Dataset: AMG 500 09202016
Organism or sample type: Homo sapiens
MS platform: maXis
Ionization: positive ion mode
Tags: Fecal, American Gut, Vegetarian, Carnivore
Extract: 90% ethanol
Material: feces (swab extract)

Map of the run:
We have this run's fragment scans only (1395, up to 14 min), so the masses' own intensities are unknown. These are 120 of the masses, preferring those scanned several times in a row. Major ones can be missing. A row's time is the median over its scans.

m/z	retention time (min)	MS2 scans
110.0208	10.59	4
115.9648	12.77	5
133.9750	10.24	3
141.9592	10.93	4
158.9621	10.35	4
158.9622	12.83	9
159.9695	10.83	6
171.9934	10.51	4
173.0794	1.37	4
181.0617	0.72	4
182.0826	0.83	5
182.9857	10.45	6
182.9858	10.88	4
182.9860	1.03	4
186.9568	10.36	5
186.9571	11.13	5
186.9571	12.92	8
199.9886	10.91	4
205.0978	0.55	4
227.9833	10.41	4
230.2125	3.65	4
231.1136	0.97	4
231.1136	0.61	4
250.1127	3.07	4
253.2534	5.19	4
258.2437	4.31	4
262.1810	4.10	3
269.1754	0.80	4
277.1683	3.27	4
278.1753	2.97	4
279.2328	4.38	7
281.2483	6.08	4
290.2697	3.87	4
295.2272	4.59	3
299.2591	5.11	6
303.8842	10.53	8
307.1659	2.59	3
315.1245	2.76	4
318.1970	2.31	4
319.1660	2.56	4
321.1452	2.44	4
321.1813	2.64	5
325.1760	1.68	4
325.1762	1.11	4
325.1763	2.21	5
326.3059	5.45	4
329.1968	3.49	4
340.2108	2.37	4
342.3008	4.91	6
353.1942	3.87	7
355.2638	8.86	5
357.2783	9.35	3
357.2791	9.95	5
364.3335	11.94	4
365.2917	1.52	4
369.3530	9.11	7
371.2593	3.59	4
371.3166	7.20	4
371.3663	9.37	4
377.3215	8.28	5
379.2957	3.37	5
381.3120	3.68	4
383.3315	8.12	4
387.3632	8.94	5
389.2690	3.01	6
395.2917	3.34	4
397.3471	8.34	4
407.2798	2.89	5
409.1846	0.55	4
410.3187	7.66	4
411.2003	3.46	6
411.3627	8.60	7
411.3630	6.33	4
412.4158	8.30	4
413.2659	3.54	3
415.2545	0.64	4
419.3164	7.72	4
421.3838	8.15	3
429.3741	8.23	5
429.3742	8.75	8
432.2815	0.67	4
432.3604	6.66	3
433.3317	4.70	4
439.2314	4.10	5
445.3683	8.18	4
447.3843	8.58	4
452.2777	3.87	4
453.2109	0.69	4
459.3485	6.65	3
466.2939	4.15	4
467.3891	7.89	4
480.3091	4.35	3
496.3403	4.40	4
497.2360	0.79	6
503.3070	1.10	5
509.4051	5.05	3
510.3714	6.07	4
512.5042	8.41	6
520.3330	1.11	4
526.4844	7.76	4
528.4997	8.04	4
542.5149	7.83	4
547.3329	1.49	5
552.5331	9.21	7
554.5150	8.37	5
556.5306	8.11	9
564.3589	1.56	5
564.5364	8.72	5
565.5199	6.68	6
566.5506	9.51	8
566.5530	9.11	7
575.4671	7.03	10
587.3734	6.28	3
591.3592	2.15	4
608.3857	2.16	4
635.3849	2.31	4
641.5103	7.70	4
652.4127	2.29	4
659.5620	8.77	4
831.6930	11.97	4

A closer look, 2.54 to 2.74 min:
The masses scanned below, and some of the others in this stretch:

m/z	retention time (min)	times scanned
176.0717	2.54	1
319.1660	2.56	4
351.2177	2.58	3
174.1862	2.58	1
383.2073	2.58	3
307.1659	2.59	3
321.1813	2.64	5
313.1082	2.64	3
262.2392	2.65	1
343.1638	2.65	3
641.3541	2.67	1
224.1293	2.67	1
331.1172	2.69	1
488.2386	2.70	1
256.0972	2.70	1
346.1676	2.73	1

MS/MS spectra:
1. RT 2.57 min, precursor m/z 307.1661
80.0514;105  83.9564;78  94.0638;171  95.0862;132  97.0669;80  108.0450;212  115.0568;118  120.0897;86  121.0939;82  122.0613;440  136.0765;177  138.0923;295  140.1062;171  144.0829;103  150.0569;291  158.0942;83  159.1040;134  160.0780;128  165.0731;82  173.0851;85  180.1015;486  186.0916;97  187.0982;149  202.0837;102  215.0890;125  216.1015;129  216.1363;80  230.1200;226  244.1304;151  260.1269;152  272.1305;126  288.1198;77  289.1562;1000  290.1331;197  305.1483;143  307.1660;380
Best ion formula, uncertain: C16H23N2O4+. Confidence 0.53.
Peak formulas, by exact mass:
m/z 95.0862 C7H11+
m/z 108.0450 C6H6NO+
m/z 122.0613 C7H8NO+
m/z 136.0765 C8H10NO+
m/z 138.0923 C8H12NO+
m/z 159.1040 C11H13N+•
m/z 180.1015 C10H14NO2+
m/z 186.0916 C12H12NO+
m/z 289.1562 C16H21N2O3+ loss of H2O
m/z 307.1660 precursor

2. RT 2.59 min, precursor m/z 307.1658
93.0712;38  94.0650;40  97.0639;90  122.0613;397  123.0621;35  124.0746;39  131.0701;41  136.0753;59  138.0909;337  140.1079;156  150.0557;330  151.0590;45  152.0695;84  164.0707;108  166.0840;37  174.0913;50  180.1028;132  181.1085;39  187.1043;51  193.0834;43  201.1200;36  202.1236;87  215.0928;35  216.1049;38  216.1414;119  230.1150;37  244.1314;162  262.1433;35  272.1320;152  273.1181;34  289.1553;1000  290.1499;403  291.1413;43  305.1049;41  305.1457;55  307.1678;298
Best ion formula, uncertain: C16H23N2O4+. A better scan would help confirm this. Confidence 0.81.
Peak formulas, by exact mass:
m/z 122.0613 C7H8NO+
m/z 131.0701 C6H11O3+
m/z 136.0753 C8H10NO+
m/z 138.0909 C8H12NO+
m/z 140.1079 C8H14NO+
m/z 150.0557 C8H8NO2+
m/z 164.0707 C9H10NO2+
m/z 174.0913 C11H12NO+
m/z 180.1028 C10H14NO2+
m/z 202.1236 C13H16NO+
m/z 289.1553 C16H21N2O3+ loss of H2O
m/z 307.1678 precursor

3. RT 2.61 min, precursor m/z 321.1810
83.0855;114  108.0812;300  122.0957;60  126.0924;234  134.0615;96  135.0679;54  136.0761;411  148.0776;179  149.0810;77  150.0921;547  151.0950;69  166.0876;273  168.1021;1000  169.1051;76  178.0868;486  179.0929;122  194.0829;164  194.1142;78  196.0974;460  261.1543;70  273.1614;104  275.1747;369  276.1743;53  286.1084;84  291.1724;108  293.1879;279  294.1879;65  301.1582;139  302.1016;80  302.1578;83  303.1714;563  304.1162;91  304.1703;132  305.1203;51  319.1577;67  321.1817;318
The ion is C17H25N2O4+. Confidence 1.00.
Peak formulas, by exact mass:
m/z 83.0855 C6H11+
m/z 108.0812 C7H10N+
m/z 126.0924 C7H12NO+
m/z 136.0761 C8H10NO+
m/z 150.0921 C9H12NO+
m/z 166.0876 C9H12NO2+
m/z 168.1021 C9H14NO2+
m/z 178.0868 C10H12NO2+
m/z 196.0974 C10H14NO3+
m/z 273.1614 C16H21N2O2+ loss of CH4O2
m/z 291.1724 C16H23N2O3+ loss of CH2O
m/z 293.1879 C16H25N2O3+ loss of CO
m/z 303.1714 C17H23N2O3+ loss of H2O
m/z 321.1817 precursor

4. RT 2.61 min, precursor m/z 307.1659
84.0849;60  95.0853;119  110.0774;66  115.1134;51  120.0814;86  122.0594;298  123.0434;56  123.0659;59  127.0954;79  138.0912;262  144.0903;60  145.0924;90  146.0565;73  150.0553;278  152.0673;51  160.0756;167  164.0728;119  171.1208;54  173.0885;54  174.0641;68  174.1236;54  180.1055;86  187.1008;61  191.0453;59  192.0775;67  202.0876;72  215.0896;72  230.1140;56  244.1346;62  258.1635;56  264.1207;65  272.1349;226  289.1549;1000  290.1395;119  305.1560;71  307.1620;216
Likely formula C16H22N2O4 ([M+H]+, ion C16H23N2O4+). Confidence 0.71.
Peak formulas, by exact mass:
m/z 95.0853 C7H11+
m/z 120.0814 C8H10N+
m/z 123.0659 C4H11O4+
m/z 138.0912 C8H12NO+
m/z 150.0553 C8H8NO2+
m/z 160.0756 C10H10NO+
m/z 191.0453 C9H7N2O3+
m/z 202.0876 C12H12NO2+
m/z 244.1346 C15H18NO2+ loss of CH5NO2
m/z 289.1549 C16H21N2O3+ loss of H2O
m/z 290.1395 C16H20NO4+ loss of NH3

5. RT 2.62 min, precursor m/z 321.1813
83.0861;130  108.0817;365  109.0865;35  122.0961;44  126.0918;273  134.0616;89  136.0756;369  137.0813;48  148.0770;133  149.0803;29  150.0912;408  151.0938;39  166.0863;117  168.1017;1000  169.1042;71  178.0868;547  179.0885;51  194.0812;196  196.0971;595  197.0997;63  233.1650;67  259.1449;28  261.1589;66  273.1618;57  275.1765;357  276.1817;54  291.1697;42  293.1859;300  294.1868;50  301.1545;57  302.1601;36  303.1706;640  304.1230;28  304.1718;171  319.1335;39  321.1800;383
Likely formula C17H24N2O4 ([M+H]+, ion C17H25N2O4+). Confidence 0.89.
Peak formulas, by exact mass:
m/z 83.0861 C6H11+
m/z 108.0817 C7H10N+
m/z 122.0961 C8H12N+
m/z 126.0918 C7H12NO+
m/z 136.0756 C8H10NO+
m/z 148.0770 C9H10NO+
m/z 150.0912 C9H12NO+
m/z 166.0863 C9H12NO2+
m/z 168.1017 C9H14NO2+
m/z 178.0868 C10H12NO2+
m/z 194.0812 C10H12NO3+
m/z 196.0971 C10H14NO3+
m/z 233.1650 C14H21N2O+ loss of C3H4O3
m/z 273.1618 C16H21N2O2+ loss of CH4O2
m/z 275.1765 C16H23N2O2+ loss of CH2O2
m/z 293.1859 C16H25N2O3+ loss of CO
m/z 303.1706 C17H23N2O3+ loss of H2O
m/z 321.1800 precursor

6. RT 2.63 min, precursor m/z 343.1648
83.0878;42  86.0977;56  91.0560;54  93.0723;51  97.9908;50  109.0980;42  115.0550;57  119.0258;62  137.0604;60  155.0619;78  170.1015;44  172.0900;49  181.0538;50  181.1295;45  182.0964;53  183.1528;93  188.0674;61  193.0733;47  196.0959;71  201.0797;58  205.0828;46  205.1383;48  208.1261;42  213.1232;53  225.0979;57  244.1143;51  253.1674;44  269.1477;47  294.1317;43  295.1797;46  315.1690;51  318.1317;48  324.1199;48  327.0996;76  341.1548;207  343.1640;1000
Appears at about the same time as scan 5, and together they fit one molecule, C17H24N2O4, as [M+H]+ there and [M+Na]+ here. That would make the ion C17H24N2NaO4+.

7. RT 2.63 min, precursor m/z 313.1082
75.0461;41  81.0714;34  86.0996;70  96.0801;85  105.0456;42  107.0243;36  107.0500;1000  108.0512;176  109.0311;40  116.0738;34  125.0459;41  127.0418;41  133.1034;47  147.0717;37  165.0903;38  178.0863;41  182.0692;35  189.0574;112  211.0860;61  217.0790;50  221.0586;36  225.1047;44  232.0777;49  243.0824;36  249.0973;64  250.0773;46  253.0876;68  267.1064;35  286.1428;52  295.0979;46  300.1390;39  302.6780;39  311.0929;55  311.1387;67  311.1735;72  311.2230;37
Best ion formula, uncertain: C18H17O5+. Confidence 0.58.
Peak formulas, by exact mass:
m/z 107.0500 C7H7O+
m/z 253.0876 C16H13O3+ loss of C2H4O2
m/z 295.0979 C18H15O4+ loss of H2O

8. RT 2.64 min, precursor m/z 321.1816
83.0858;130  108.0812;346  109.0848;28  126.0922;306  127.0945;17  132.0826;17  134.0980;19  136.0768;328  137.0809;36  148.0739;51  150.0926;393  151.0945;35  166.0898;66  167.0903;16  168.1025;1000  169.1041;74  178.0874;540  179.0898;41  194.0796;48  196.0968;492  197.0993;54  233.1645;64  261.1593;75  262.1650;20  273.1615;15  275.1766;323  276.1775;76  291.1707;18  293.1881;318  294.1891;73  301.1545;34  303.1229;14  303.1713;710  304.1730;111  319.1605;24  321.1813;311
The ion is C17H25N2O4+. Confidence 1.00.
Peak formulas, by exact mass:
m/z 83.0858 C6H11+
m/z 108.0812 C7H10N+
m/z 126.0922 C7H12NO+
m/z 136.0768 C8H10NO+
m/z 150.0926 C9H12NO+
m/z 168.1025 C9H14NO2+
m/z 178.0874 C10H12NO2+
m/z 196.0968 C10H14NO3+
m/z 275.1766 C16H23N2O2+ loss of CH2O2
m/z 293.1881 C16H25N2O3+ loss of CO
m/z 303.1713 C17H23N2O3+ loss of H2O
m/z 321.1813 precursor

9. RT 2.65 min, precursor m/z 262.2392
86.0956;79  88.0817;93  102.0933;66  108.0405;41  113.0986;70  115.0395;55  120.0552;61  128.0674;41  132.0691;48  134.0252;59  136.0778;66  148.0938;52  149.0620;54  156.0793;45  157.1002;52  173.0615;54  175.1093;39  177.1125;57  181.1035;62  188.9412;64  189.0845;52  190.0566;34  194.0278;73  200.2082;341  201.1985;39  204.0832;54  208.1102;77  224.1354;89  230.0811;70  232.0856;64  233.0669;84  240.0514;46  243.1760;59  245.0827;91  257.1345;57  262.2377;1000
Best ion formula, uncertain: C14H32NO3+. A better scan would help confirm this.

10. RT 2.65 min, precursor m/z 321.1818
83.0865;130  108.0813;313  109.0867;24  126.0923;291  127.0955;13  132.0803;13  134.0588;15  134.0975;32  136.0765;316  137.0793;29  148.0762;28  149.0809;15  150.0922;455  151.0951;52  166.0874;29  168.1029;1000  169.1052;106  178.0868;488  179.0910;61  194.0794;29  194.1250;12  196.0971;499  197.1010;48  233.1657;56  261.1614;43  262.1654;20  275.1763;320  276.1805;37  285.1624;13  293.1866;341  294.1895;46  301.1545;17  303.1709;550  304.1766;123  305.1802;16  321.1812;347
The ion is C17H25N2O4+. Confidence 1.00.
Peak formulas, by exact mass:
m/z 83.0865 C6H11+
m/z 108.0813 C7H10N+
m/z 126.0923 C7H12NO+
m/z 136.0765 C8H10NO+
m/z 150.0922 C9H12NO+
m/z 168.1029 C9H14NO2+
m/z 178.0868 C10H12NO2+
m/z 196.0971 C10H14NO3+
m/z 233.1657 C14H21N2O+ loss of C3H4O3
m/z 261.1614 C15H21N2O2+ loss of C2H4O2
m/z 275.1763 C16H23N2O2+ loss of CH2O2
m/z 293.1866 C16H25N2O3+ loss of CO
m/z 303.1709 C17H23N2O3+ loss of H2O
m/z 321.1812 precursor

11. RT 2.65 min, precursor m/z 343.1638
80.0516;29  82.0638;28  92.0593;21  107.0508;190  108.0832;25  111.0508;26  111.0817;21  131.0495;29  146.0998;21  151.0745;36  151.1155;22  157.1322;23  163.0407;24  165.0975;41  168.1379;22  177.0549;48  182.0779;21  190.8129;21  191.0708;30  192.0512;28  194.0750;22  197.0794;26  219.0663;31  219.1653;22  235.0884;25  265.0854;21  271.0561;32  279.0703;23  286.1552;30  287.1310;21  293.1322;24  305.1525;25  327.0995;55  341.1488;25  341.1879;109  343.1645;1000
Elutes with scan 5, and together they fit one molecule, C17H24N2O4, as [M+H]+ there and [M+Na]+ here. So this ion is probably C17H24N2NaO4+.

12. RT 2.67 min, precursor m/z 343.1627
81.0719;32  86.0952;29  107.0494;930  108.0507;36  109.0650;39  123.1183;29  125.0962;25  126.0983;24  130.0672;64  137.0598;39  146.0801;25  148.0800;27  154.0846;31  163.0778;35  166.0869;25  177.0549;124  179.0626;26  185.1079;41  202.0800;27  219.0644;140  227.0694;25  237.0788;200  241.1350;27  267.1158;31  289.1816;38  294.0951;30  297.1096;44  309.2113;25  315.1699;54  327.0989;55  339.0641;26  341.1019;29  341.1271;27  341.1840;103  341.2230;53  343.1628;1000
Appears at about the same time as scan 5, and the two masses fit one molecule, C17H24N2O4, as [M+H]+ there and [M+Na]+ here. So this ion is probably C17H24N2NaO4+.
Peak formulas, by exact mass:
m/z 107.0494 C7H7O+
m/z 109.0650 C7H9O+
m/z 137.0598 C8H9O2+
m/z 177.0549 C10H9O3+
m/z 185.1079 C12H13N2+
m/z 219.0644 C10H12NaO4+
m/z 297.1096 C16H18NaO4+ loss of CH6N2
m/z 315.1699 C16H24N2NaO3+ loss of CO
m/z 343.1628 precursor

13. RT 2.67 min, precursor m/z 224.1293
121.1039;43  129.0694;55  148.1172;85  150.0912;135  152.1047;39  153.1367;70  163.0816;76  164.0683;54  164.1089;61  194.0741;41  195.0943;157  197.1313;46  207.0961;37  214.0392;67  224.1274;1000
Best ion formula, uncertain: C12H18NO3+. A better scan would help confirm this.

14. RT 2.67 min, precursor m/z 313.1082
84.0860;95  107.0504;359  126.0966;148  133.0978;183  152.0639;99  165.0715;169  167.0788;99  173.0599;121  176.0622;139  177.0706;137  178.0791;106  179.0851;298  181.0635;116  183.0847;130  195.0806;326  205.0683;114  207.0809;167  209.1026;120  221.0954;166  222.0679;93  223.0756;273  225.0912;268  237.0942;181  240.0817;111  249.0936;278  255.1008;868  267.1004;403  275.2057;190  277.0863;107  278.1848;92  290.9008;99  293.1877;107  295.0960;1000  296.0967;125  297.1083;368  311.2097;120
The ion is C18H17O5+.

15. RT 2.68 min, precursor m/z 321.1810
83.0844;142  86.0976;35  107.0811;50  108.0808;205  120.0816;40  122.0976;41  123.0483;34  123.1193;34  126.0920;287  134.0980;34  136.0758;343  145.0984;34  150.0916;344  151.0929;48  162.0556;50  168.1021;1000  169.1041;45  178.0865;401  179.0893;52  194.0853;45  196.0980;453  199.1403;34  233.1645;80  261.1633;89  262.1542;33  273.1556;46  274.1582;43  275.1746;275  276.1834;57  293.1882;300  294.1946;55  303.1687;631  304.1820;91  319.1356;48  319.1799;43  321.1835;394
Likely formula C17H24N2O4 ([M+H]+, ion C17H25N2O4+). Confidence 0.89.
Peak formulas, by exact mass:
m/z 107.0811 C3H11N2O2+
m/z 108.0808 C7H10N+
m/z 122.0976 C8H12N+
m/z 126.0920 C7H12NO+
m/z 136.0758 C8H10NO+
m/z 150.0916 C9H12NO+
m/z 162.0556 C9H8NO2+
m/z 168.1021 C9H14NO2+
m/z 178.0865 C10H12NO2+
m/z 196.0980 C10H14NO3+
m/z 321.1835 precursor

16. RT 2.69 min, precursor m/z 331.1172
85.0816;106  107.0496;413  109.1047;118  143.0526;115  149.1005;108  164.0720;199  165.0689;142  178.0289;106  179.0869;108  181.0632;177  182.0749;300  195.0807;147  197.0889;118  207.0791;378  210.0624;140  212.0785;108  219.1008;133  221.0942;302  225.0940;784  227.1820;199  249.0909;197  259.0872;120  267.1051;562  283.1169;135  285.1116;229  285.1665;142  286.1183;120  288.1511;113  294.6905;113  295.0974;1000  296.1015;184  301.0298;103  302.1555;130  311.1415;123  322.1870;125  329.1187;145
Best ion formula, uncertain: C18H19O6+. This ion alone may not settle the call.

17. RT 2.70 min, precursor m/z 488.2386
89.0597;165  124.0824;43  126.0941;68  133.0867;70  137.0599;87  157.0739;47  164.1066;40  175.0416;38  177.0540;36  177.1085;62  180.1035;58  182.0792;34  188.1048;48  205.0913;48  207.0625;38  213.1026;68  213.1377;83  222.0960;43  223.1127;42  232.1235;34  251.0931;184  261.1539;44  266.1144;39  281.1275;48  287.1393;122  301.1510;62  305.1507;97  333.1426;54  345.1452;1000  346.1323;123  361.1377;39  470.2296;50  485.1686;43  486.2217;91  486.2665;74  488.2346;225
Best ion formula, uncertain: C25H34N3O7+. A better scan would help confirm this. Confidence 0.89.
Peak formulas, by exact mass:
m/z 137.0599 C8H9O2+
m/z 164.1066 C10H14NO+
m/z 180.1035 C10H14NO2+
m/z 213.1026 C13H13N2O+
m/z 223.1127 C16H15O+
m/z 251.0931 C13H15O5+
m/z 287.1393 C16H19N2O3+
m/z 305.1507 C16H21N2O4+
m/z 345.1452 C18H21N2O5+
m/z 470.2296 C25H32N3O6+ loss of H2O

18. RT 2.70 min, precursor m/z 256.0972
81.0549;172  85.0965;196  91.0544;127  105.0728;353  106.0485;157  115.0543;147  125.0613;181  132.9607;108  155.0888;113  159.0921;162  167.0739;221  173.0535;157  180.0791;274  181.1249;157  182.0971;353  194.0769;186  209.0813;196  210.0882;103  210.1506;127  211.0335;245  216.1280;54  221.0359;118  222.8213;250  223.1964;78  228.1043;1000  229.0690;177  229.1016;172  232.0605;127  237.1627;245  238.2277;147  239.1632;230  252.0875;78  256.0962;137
Best ion formula, uncertain: C15H14NO3+. Some main peaks are unassigned, so the spectrum may be mixed.

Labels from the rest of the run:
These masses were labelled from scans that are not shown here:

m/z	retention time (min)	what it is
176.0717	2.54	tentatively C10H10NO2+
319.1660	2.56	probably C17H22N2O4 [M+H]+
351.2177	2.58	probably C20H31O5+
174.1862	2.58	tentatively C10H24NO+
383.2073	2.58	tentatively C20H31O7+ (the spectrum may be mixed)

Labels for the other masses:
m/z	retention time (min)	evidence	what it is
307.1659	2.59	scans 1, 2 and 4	probably C16H22N2O4 [M+H]+
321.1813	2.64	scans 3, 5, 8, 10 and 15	probably C17H24N2O4 [M+H]+
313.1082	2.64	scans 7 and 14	tentatively C18H17O5+
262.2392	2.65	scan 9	tentatively C14H32NO3+
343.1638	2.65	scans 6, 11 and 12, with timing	probably [M+Na]+ of the molecule that gives 321.1813 (C17H24N2O4)
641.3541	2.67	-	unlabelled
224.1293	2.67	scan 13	tentatively C12H18NO3+
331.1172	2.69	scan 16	tentatively C18H19O6+
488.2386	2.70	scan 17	tentatively C25H34N3O7+
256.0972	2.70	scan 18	tentatively C15H14NO3+ (the spectrum may be mixed)
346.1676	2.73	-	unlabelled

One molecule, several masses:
- At 2.64 min, 2 masses probably come from one molecule, C17H24N2O4: 321.1813 [M+H]+ and 343.1638 [M+Na]+.